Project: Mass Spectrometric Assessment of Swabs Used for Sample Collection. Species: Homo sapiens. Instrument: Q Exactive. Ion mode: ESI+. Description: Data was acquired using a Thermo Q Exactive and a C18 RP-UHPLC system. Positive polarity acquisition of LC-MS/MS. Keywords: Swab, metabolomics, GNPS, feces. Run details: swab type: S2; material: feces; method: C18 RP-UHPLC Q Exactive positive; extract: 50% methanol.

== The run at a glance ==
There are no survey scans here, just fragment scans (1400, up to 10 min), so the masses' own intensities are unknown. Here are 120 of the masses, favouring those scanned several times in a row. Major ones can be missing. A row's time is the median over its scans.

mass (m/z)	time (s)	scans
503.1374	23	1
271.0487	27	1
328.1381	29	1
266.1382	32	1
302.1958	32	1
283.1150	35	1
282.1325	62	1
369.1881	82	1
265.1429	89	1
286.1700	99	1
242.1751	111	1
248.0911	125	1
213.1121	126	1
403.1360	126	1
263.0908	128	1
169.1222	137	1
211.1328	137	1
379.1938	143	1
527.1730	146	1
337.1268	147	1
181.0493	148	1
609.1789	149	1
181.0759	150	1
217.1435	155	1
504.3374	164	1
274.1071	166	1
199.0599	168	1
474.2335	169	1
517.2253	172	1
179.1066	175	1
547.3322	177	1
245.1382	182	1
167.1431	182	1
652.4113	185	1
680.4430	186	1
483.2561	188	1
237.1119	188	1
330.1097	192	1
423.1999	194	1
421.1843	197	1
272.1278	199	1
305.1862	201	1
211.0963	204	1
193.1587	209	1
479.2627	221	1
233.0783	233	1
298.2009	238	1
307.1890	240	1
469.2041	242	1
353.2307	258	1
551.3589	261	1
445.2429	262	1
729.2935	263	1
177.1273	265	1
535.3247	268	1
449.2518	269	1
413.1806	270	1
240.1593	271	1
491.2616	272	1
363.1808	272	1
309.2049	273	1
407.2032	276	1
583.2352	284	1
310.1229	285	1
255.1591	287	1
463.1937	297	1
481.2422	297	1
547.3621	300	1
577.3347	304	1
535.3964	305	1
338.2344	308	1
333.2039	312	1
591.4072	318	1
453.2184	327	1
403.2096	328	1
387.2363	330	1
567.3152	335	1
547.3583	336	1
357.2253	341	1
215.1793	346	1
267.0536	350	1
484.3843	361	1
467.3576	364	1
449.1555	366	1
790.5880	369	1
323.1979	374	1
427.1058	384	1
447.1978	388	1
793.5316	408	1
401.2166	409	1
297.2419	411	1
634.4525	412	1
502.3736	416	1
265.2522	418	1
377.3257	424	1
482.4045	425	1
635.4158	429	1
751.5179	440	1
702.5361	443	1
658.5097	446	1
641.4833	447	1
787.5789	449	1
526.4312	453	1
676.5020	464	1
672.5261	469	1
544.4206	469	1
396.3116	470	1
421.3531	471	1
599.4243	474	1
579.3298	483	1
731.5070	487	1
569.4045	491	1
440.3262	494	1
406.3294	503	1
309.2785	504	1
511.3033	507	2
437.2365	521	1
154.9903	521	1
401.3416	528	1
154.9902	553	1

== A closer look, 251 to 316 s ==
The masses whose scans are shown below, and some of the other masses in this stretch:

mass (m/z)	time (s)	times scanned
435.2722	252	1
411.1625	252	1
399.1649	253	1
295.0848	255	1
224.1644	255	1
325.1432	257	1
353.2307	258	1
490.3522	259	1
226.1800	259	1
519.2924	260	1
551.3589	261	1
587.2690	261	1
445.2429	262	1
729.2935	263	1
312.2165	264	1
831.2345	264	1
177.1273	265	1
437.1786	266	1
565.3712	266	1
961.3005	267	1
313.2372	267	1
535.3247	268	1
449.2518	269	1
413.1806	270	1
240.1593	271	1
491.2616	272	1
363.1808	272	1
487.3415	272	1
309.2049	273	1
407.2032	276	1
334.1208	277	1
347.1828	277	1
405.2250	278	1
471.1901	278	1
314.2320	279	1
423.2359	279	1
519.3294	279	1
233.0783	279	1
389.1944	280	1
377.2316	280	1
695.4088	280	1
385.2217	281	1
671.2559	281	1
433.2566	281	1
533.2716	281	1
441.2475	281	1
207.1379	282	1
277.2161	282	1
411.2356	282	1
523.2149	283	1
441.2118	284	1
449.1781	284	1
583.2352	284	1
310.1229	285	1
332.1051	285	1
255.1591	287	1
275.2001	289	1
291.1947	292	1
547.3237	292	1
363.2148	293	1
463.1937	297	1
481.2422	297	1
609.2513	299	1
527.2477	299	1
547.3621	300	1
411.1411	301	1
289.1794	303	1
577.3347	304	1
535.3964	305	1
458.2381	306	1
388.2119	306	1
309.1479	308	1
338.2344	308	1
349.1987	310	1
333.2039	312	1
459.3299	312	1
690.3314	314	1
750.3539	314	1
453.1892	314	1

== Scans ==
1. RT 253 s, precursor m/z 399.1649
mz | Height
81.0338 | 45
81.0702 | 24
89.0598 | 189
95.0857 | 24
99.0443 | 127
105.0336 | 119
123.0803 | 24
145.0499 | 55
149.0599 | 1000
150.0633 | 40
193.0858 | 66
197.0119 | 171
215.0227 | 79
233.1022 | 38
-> Ion C19H27O9+, likely [M+H]+ of C19H26O9; structure open. Class: Benzene and substituted derivatives.
Peaks: m/z 81.0338 C5H5O+ | m/z 89.0598 C4H9O2+ | m/z 99.0443 C5H7O2+ | m/z 105.0336 C7H5O+ | m/z 145.0499 C6H9O4+ | m/z 149.0599 C9H9O2+ | m/z 193.0858 C11H13O3+
Candidates for C19H26O9 [M+H]+, with the chance of each: O=C(CCC(=O)OCCOCCOC(=O)c1ccccc1)OCCOCCO (in silico), p=13% | O=C(O)CCC(=O)OCCOCCOCCOCCOC(=O)c1ccccc1 (in silico), p=3% | something else, p=84%

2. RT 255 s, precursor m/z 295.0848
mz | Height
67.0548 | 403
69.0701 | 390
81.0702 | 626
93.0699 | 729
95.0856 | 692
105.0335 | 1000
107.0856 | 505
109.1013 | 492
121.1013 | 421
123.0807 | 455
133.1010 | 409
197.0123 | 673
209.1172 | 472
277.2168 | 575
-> Fragments with one fitting formula: 133.1010 C10H13+, 123.0807 C8H11O+, 121.1013 C9H13+, 109.1013 C8H13+, 107.0856 C8H11+, 95.0856 C7H11+, 93.0699 C7H9+, 81.0702 C6H9+, 69.0701 C5H9+, 67.0548 C5H7+. Candidate ion formulas, none certain: C11H19O7S+ 0.09. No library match.

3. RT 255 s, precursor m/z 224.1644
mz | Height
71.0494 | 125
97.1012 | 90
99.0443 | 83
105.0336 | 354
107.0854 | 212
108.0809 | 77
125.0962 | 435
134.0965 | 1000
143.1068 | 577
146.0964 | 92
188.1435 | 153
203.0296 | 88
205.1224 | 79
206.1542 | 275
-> Ion formula C13H22NO2+; adduct and structure open.
Peaks: m/z 71.0494 C4H7O+ | m/z 97.1012 C7H13+ | m/z 99.0443 C5H7O2+ | m/z 105.0336 C7H5O+ | m/z 107.0854 C8H11+ | m/z 108.0809 C7H10N+ | m/z 125.0962 C8H13O+ (loss of C5H9NO) | m/z 134.0965 C9H12N+ (loss of C4H10O2) | m/z 143.1068 C8H15O2+ (loss of C5H7N) | m/z 146.0964 C10H12N+ | m/z 188.1435 C13H18N+ (loss of 2 H2O) | m/z 206.1542 C13H20NO+ (loss of H2O)

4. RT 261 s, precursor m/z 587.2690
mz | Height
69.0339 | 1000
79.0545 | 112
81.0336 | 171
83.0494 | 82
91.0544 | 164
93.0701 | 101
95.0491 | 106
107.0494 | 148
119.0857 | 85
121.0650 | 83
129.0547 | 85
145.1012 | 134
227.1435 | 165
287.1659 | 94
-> Ion formula C28H43O13+; adduct and structure open.
Peaks: m/z 69.0339 C4H5O+ | m/z 79.0545 C6H7+ | m/z 81.0336 C5H5O+ | m/z 83.0494 C5H7O+ | m/z 91.0544 C7H7+ | m/z 93.0701 C7H9+ | m/z 95.0491 C6H7O+ | m/z 107.0494 C7H7O+ | m/z 119.0857 C9H11+ | m/z 121.0650 C8H9O+ | m/z 129.0547 C6H9O3+ | m/z 145.1012 C11H13+ | m/z 227.1435 C16H19O+

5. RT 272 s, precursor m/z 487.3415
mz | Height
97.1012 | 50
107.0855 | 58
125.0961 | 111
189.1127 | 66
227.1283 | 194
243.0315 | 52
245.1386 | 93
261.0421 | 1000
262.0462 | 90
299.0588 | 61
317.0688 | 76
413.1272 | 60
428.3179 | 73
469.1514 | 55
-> Ion formula C30H47O5+; adduct and structure open. A better scan would help confirm this. Much of the strong signal is not assigned to this ion.

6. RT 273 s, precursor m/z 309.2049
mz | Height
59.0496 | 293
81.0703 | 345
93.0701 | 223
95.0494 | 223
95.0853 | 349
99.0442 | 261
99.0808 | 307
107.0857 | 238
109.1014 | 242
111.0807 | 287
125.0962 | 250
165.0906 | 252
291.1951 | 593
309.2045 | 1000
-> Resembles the [M+H]+ spectrum of FA 18:3;O (m/z 295.2268); the precursor differs by +O -H2. Likely C18H28O4, observed as [M+H]+. The formula is firmer than the structure.
Peaks: m/z 81.0703 C6H9+ | m/z 93.0701 C7H9+ | m/z 95.0494 C6H7O+ | m/z 95.0853 C7H11+ | m/z 99.0808 C6H11O+ | m/z 107.0857 C8H11+ | m/z 109.1014 C8H13+ | m/z 111.0807 C7H11O+ | m/z 125.0962 C8H13O+ | m/z 165.0906 C10H13O2+ | m/z 291.1951 C18H27O3+ (loss of H2O) | m/z 309.2045 precursor

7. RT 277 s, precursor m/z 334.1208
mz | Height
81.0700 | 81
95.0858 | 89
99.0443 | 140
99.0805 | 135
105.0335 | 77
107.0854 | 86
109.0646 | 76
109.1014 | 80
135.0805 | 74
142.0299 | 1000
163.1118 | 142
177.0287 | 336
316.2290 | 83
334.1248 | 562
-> Fragments with one fitting formula: 163.1118 C11H15O+, 135.0805 C9H11O+, 109.1014 C8H13+, 107.0854 C8H11+, 99.0805 C6H11O+, 99.0443 C5H7O2+, 95.0858 C7H11+, 81.0700 C6H9+. Formula: undetermined. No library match.

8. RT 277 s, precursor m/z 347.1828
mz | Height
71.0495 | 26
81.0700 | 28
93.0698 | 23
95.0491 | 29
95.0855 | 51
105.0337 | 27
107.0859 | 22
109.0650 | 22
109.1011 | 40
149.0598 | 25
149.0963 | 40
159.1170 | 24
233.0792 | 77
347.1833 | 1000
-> Best ion formula, uncertain: C18H28NaO5+.
Peaks: m/z 71.0495 C4H7O+ | m/z 81.0700 C6H9+ | m/z 93.0698 C7H9+ | m/z 95.0491 C6H7O+ | m/z 95.0855 C7H11+ | m/z 105.0337 C7H5O+ | m/z 107.0859 C8H11+ | m/z 109.0650 C7H9O+ | m/z 109.1011 C8H13+ | m/z 149.0598 C9H9O2+ | m/z 149.0963 C10H13O+ | m/z 159.1170 C12H15+ | m/z 233.0792 C11H14NaO4+ | m/z 347.1833 precursor

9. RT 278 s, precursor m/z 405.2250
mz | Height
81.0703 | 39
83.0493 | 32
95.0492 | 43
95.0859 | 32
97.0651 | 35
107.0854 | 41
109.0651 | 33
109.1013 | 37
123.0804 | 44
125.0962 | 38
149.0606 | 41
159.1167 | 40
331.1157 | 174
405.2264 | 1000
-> Best ion formula, uncertain: C21H34NaO6+. A better scan would help confirm this.
Peaks: m/z 81.0703 C6H9+ | m/z 83.0493 C5H7O+ | m/z 95.0492 C6H7O+ | m/z 95.0859 C7H11+ | m/z 97.0651 C6H9O+ | m/z 107.0854 C8H11+ | m/z 109.0651 C7H9O+ | m/z 109.1013 C8H13+ | m/z 123.0804 C8H11O+ | m/z 125.0962 C8H13O+ | m/z 149.0606 C9H9O2+ | m/z 159.1167 C12H15+ | m/z 405.2264 precursor

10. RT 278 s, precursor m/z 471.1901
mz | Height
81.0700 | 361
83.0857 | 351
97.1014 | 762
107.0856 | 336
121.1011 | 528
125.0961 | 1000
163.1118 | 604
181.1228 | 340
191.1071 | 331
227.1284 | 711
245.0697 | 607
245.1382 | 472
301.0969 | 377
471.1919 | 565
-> Fragments with one fitting formula: 163.1118 C11H15O+, 125.0961 C8H13O+, 121.1011 C9H13+, 107.0856 C8H11+, 97.1014 C7H13+, 83.0857 C6H11+, 81.0700 C6H9+. Candidate ion formulas, none certain: C19H37O9P2+ 0.24. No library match.

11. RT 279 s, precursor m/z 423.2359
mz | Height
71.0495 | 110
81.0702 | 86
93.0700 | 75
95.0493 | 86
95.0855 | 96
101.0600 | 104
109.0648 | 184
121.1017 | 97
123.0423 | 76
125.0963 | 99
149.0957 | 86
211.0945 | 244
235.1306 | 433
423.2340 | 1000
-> Ion C21H36NaO7+, likely [M+Na]+ of C21H36O7; structure open.
Peaks: m/z 71.0495 C4H7O+ | m/z 81.0702 C6H9+ | m/z 93.0700 C7H9+ | m/z 95.0493 C6H7O+ | m/z 95.0855 C7H11+ | m/z 101.0600 C5H9O2+ | m/z 109.0648 C7H9O+ | m/z 121.1017 C9H13+ | m/z 123.0423 C5H8NaO2+ | m/z 125.0963 C8H13O+ | m/z 149.0957 C10H13O+ | m/z 211.0945 C9H16NaO4+ | m/z 235.1306 C12H20NaO3+ | m/z 423.2340 precursor

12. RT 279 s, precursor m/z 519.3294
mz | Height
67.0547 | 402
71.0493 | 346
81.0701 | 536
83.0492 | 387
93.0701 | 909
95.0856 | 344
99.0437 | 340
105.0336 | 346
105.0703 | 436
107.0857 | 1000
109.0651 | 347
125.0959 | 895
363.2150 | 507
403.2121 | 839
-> Fragments with one fitting formula: 109.0651 C7H9O+, 107.0857 C8H11+, 105.0703 C8H9+, 95.0856 C7H11+, 93.0701 C7H9+, 83.0492 C5H7O+, 81.0701 C6H9+, 71.0493 C4H7O+, 67.0547 C5H7+. Formula: undetermined. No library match.

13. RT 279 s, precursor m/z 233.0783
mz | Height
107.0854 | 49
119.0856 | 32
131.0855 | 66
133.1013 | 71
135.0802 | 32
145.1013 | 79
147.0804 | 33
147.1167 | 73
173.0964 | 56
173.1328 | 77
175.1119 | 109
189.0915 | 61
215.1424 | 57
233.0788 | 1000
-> Best ion formula, uncertain: C11H14NaO4+.
Peaks: m/z 107.0854 C8H11+ | m/z 119.0856 C9H11+ | m/z 131.0855 C10H11+ | m/z 135.0802 C9H11O+ (loss of C2H3NaO3) | m/z 147.0804 C10H11O+ (loss of CH3NaO3) | m/z 233.0788 precursor

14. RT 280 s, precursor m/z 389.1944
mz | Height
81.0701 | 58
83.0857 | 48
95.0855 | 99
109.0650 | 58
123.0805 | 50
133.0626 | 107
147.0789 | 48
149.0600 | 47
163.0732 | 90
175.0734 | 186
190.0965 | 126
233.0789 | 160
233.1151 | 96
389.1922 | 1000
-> Best ion formula, uncertain: C20H30NaO6+. A better scan would help confirm this.
Peaks: m/z 81.0701 C6H9+ | m/z 83.0857 C6H11+ | m/z 95.0855 C7H11+ | m/z 109.0650 C7H9O+ | m/z 123.0805 C8H11O+ | m/z 133.0626 C7H10NaO+ | m/z 147.0789 C8H12NaO+ | m/z 149.0600 C9H9O2+ | m/z 163.0732 C8H12NaO2+ | m/z 175.0734 C9H12NaO2+ | m/z 233.0789 C11H14NaO4+ | m/z 233.1151 C12H18NaO3+ | m/z 389.1922 precursor

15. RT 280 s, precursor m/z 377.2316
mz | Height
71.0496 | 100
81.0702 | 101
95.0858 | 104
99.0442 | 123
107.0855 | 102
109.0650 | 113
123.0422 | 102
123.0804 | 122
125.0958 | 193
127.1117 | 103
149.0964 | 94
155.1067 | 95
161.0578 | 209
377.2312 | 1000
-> Best ion formula, uncertain: C22H33O5+. A better scan would help confirm this.
Peaks: m/z 71.0496 C4H7O+ | m/z 81.0702 C6H9+ | m/z 95.0858 C7H11+ | m/z 99.0442 C5H7O2+ | m/z 107.0855 C8H11+ | m/z 109.0650 C7H9O+ | m/z 123.0804 C8H11O+ | m/z 125.0958 C8H13O+ | m/z 127.1117 C8H15O+ | m/z 149.0964 C10H13O+ | m/z 155.1067 C9H15O2+ | m/z 377.2312 precursor
Candidates, with the chance of each: CCC=CCC1OC(C(O)C=CC(O)CC=CCC=CCCC(=O)O)CC1O as [M+H-H2O]+, p=8% | 12-[3-(4-methoxyphenyl)prop-2-enoyloxy]dodecanoic acid, COc1ccc(C=CC(=O)OCCCCCCCCCCCC(=O)O)cc1 as [M+H]+, p=3% | something else, p=89%

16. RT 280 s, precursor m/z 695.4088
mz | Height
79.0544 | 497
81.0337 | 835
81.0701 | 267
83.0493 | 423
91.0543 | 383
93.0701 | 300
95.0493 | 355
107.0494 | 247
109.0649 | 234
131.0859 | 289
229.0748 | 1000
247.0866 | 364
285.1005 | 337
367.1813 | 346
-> Fragments with one fitting formula: 131.0859 C10H11+, 109.0649 C7H9O+, 107.0494 C7H7O+, 95.0493 C6H7O+, 93.0701 C7H9+, 91.0543 C7H7+, 83.0493 C5H7O+, 81.0701 C6H9+, 81.0337 C5H5O+, 79.0544 C6H7+. Formula: undetermined. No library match.

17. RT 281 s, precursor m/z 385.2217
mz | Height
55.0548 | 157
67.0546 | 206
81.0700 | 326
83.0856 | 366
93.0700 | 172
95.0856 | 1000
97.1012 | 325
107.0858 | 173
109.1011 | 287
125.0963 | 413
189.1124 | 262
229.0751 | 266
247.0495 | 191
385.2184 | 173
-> Best ion formula, uncertain: C20H33O7+. A better scan would help confirm this.
Peaks: m/z 55.0548 C4H7+ | m/z 67.0546 C5H7+ | m/z 81.0700 C6H9+ | m/z 83.0856 C6H11+ | m/z 93.0700 C7H9+ | m/z 95.0856 C7H11+ | m/z 97.1012 C7H13+ | m/z 107.0858 C8H11+ | m/z 109.1011 C8H13+ | m/z 125.0963 C8H13O+ | m/z 189.1124 C9H17O4+ | m/z 385.2184 precursor

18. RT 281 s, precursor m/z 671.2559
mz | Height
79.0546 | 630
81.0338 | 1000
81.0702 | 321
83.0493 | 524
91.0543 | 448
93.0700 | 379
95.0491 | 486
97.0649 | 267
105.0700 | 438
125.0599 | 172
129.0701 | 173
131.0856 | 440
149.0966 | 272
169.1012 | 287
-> Candidate ion formulas, none certain: C31H43O16+ 0.55. Top candidate: [M+H]+ of C31H42O16. If C31H43O16+: assigned product ions: 169.1012 C13H13+, 149.0966 C10H13O+, 131.0856 C10H11+, 129.0701 C10H9+, 125.0599 C7H9O2+, 105.0700 C8H9+, 97.0649 C6H9O+, 95.0491 C6H7O+, 93.0700 C7H9+, 91.0543 C7H7+, 83.0493 C5H7O+, 81.0702 C6H9+, 81.0338 C5H5O+, 79.0546 C6H7+. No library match.

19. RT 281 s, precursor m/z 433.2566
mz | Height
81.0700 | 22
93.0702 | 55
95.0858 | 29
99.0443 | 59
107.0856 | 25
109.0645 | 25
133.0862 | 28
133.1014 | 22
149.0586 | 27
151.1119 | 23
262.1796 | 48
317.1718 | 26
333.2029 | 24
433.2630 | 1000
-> Fragments with one fitting formula: 151.1119 C10H15O+, 133.1014 C10H13+, 133.0862 C6H13O3+, 107.0856 C8H11+, 99.0443 C5H7O2+, 95.0858 C7H11+, 93.0702 C7H9+, 81.0700 C6H9+. Formula: undetermined. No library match.

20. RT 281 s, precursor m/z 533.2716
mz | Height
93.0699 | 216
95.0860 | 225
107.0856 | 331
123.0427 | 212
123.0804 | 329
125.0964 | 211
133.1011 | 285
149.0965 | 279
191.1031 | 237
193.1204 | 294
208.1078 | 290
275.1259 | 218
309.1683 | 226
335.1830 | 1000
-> Best ion formula, uncertain: C27H42NaO9+.
Peaks: m/z 93.0699 C7H9+ | m/z 95.0860 C7H11+ | m/z 107.0856 C8H11+ | m/z 123.0427 C5H8NaO2+ | m/z 123.0804 C8H11O+ | m/z 125.0964 C8H13O+ | m/z 133.1011 C10H13+ | m/z 149.0965 C10H13O+ | m/z 193.1204 C10H18NaO2+ | m/z 275.1259 C14H20NaO4+ | m/z 309.1683 C15H26NaO5+ | m/z 335.1830 C17H28NaO5+

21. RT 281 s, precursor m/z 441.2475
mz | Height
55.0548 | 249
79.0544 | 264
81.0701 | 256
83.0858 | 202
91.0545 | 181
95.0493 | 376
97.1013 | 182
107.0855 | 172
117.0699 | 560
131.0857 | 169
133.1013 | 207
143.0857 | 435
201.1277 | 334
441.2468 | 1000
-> Best ion formula, uncertain: C21H38NaO8+. This ion alone may not settle the call.
Peaks: m/z 55.0548 C4H7+ | m/z 79.0544 C6H7+ | m/z 81.0701 C6H9+ | m/z 83.0858 C6H11+ | m/z 91.0545 C7H7+ | m/z 95.0493 C6H7O+ | m/z 97.1013 C7H13+ | m/z 107.0855 C8H11+ | m/z 117.0699 C9H9+ | m/z 131.0857 C10H11+ | m/z 133.1013 C10H13+ | m/z 143.0857 C11H11+ | m/z 201.1277 C14H17O+ | m/z 441.2468 precursor

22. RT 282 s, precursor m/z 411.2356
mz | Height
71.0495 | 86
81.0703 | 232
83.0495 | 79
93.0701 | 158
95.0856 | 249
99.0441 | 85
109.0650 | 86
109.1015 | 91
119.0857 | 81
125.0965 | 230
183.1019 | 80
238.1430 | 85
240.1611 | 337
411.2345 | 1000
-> Fragments with one fitting formula: 125.0965 C8H13O+, 119.0857 C9H11+, 109.1015 C8H13+, 109.0650 C7H9O+, 99.0441 C5H7O2+, 95.0856 C7H11+, 93.0701 C7H9+, 83.0495 C5H7O+, 81.0703 C6H9+, 71.0495 C4H7O+. Formula: undetermined. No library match.

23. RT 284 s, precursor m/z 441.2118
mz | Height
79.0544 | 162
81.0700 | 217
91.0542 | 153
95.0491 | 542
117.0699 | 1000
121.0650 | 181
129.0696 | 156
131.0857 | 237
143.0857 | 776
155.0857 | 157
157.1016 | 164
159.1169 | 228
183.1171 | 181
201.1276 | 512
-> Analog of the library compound (C=CC1(C)CC(OC(=O)C(=C)C(O)CO)C(C(=C)C(=O)OC)C(O)C1C(=C)CO); mass difference +30.0106, +CH2O. Likely C22H32O9, observed as [M+H]+. The scaffold is a hypothesis.
Peaks: m/z 79.0544 C6H7+ | m/z 81.0700 C6H9+ | m/z 91.0542 C7H7+ | m/z 95.0491 C6H7O+ | m/z 117.0699 C9H9+ | m/z 121.0650 C8H9O+ | m/z 129.0696 C10H9+ | m/z 131.0857 C10H11+ | m/z 143.0857 C11H11+ | m/z 155.0857 C12H11+ | m/z 157.1016 C12H13+ | m/z 159.1169 C12H15+ | m/z 183.1171 C14H15+ | m/z 201.1276 C14H17O+

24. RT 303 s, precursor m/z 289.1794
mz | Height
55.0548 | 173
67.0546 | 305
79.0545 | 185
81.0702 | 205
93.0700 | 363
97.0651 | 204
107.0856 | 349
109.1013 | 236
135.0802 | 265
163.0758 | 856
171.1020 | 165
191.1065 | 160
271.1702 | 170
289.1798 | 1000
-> Ion formula C18H25O3+; adduct and structure open.
Peaks: m/z 55.0548 C4H7+ | m/z 67.0546 C5H7+ | m/z 79.0545 C6H7+ | m/z 81.0702 C6H9+ | m/z 93.0700 C7H9+ | m/z 97.0651 C6H9O+ | m/z 107.0856 C8H11+ | m/z 109.1013 C8H13+ | m/z 135.0802 C9H11O+ | m/z 163.0758 C10H11O2+ | m/z 171.1020 C9H15O3+ | m/z 191.1065 C12H15O2+ (loss of C6H10O) | m/z 271.1702 C18H23O2+ (loss of H2O) | m/z 289.1798 precursor

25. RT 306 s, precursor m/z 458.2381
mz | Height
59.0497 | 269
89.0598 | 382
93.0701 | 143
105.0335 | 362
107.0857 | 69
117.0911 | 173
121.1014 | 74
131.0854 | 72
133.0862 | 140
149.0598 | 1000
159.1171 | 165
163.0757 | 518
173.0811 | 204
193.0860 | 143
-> Ion C22H36NO9+, likely [M+NH4]+ of C22H32O9; structure open. Class: Benzene and substituted derivatives.
Peaks: m/z 59.0497 C3H7O+ | m/z 89.0598 C4H9O2+ | m/z 93.0701 C7H9+ | m/z 105.0335 C7H5O+ | m/z 107.0857 C8H11+ | m/z 117.0911 C6H13O2+ | m/z 121.1014 C9H13+ | m/z 131.0854 C10H11+ | m/z 133.0862 C6H13O3+ | m/z 149.0598 C9H9O2+ | m/z 159.1171 C12H15+ | m/z 163.0757 C10H11O2+ | m/z 173.0811 C8H13O4+ | m/z 193.0860 C11H13O3+

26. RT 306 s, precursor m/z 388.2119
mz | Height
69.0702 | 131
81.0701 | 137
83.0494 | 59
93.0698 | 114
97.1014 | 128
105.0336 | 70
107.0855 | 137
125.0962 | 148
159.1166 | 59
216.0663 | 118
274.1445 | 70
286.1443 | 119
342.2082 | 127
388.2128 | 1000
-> Precursor ion composition C22H30NO5+; no structure assigned.
Peaks: m/z 69.0702 C5H9+ | m/z 81.0701 C6H9+ | m/z 83.0494 C5H7O+ | m/z 93.0698 C7H9+ | m/z 97.1014 C7H13+ | m/z 105.0336 C7H5O+ | m/z 107.0855 C8H11+ | m/z 125.0962 C8H13O+ | m/z 159.1166 C12H15+ | m/z 216.0663 C12H10NO3+ | m/z 274.1445 C16H20NO3+ | m/z 286.1443 C17H20NO3+ | m/z 342.2082 C21H28NO3+ (loss of CH2O2) | m/z 388.2128 precursor

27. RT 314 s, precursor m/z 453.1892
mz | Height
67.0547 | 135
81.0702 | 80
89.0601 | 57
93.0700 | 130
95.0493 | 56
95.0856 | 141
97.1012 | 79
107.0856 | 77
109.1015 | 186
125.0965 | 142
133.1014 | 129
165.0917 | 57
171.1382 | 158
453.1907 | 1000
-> Candidate ion formulas, none certain: C26H29O7+ 0.52; C18H33N2O9S+ 0.12. If C26H29O7+: fragments: 171.1382 C10H19O2+, 165.0917 C10H13O2+, 133.1014 C10H13+, 125.0965 C8H13O+, 109.1015 C8H13+, 107.0856 C8H11+, 97.1012 C7H13+, 95.0856 C7H11+, 95.0493 C6H7O+, 93.0700 C7H9+, 81.0702 C6H9+, 67.0547 C5H7+. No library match.

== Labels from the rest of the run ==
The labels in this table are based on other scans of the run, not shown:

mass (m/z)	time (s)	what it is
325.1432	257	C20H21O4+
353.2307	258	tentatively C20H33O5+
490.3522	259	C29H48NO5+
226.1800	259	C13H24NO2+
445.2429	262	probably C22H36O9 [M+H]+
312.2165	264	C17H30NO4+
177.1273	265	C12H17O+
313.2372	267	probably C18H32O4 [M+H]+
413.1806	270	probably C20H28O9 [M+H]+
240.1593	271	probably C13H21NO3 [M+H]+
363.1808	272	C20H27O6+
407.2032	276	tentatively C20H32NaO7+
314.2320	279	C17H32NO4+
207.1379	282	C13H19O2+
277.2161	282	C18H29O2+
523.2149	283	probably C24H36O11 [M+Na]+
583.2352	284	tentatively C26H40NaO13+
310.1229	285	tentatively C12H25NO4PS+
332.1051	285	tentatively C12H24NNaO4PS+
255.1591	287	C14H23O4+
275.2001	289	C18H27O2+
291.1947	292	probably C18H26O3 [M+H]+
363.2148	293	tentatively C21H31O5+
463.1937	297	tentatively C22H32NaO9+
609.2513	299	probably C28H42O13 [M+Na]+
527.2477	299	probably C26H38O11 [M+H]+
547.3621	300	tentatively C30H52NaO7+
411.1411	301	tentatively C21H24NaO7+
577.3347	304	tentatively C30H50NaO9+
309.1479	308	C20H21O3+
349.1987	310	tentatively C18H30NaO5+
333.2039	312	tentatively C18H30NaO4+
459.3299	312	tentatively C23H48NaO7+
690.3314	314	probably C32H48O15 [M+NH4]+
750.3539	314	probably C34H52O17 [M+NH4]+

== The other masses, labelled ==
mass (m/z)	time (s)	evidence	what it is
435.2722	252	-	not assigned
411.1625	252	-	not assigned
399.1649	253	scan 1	probably C19H26O9 [M+H]+
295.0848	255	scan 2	not assigned
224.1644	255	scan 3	C13H22NO2+
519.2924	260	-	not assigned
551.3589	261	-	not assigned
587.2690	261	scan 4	C28H43O13+
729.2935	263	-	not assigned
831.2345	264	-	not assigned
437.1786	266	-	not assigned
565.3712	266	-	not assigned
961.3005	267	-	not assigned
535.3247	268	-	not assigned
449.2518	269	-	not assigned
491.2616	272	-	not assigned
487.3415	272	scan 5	probably C30H47O5+ (the spectrum may be mixed)
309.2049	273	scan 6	probably C18H28O4 [M+H]+
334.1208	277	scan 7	not assigned
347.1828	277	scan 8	tentatively C18H28NaO5+
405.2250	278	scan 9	tentatively C21H34NaO6+
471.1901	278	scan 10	not assigned
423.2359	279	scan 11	probably C21H36O7 [M+Na]+
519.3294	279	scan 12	not assigned
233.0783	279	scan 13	tentatively C11H14NaO4+
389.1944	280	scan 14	tentatively C20H30NaO6+
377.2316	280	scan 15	tentatively C22H33O5+
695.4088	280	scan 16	not assigned
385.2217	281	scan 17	tentatively C20H33O7+
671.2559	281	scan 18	not assigned
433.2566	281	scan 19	not assigned
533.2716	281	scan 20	tentatively C27H42NaO9+
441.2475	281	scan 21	tentatively C21H38NaO8+
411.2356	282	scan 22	not assigned
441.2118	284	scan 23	probably C22H32O9 [M+H]+
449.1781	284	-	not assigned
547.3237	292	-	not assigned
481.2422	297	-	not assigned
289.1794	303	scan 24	C18H25O3+
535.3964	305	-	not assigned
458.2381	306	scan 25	probably C22H32O9 [M+NH4]+
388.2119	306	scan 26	C22H30NO5+
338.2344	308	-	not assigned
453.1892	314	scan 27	not assigned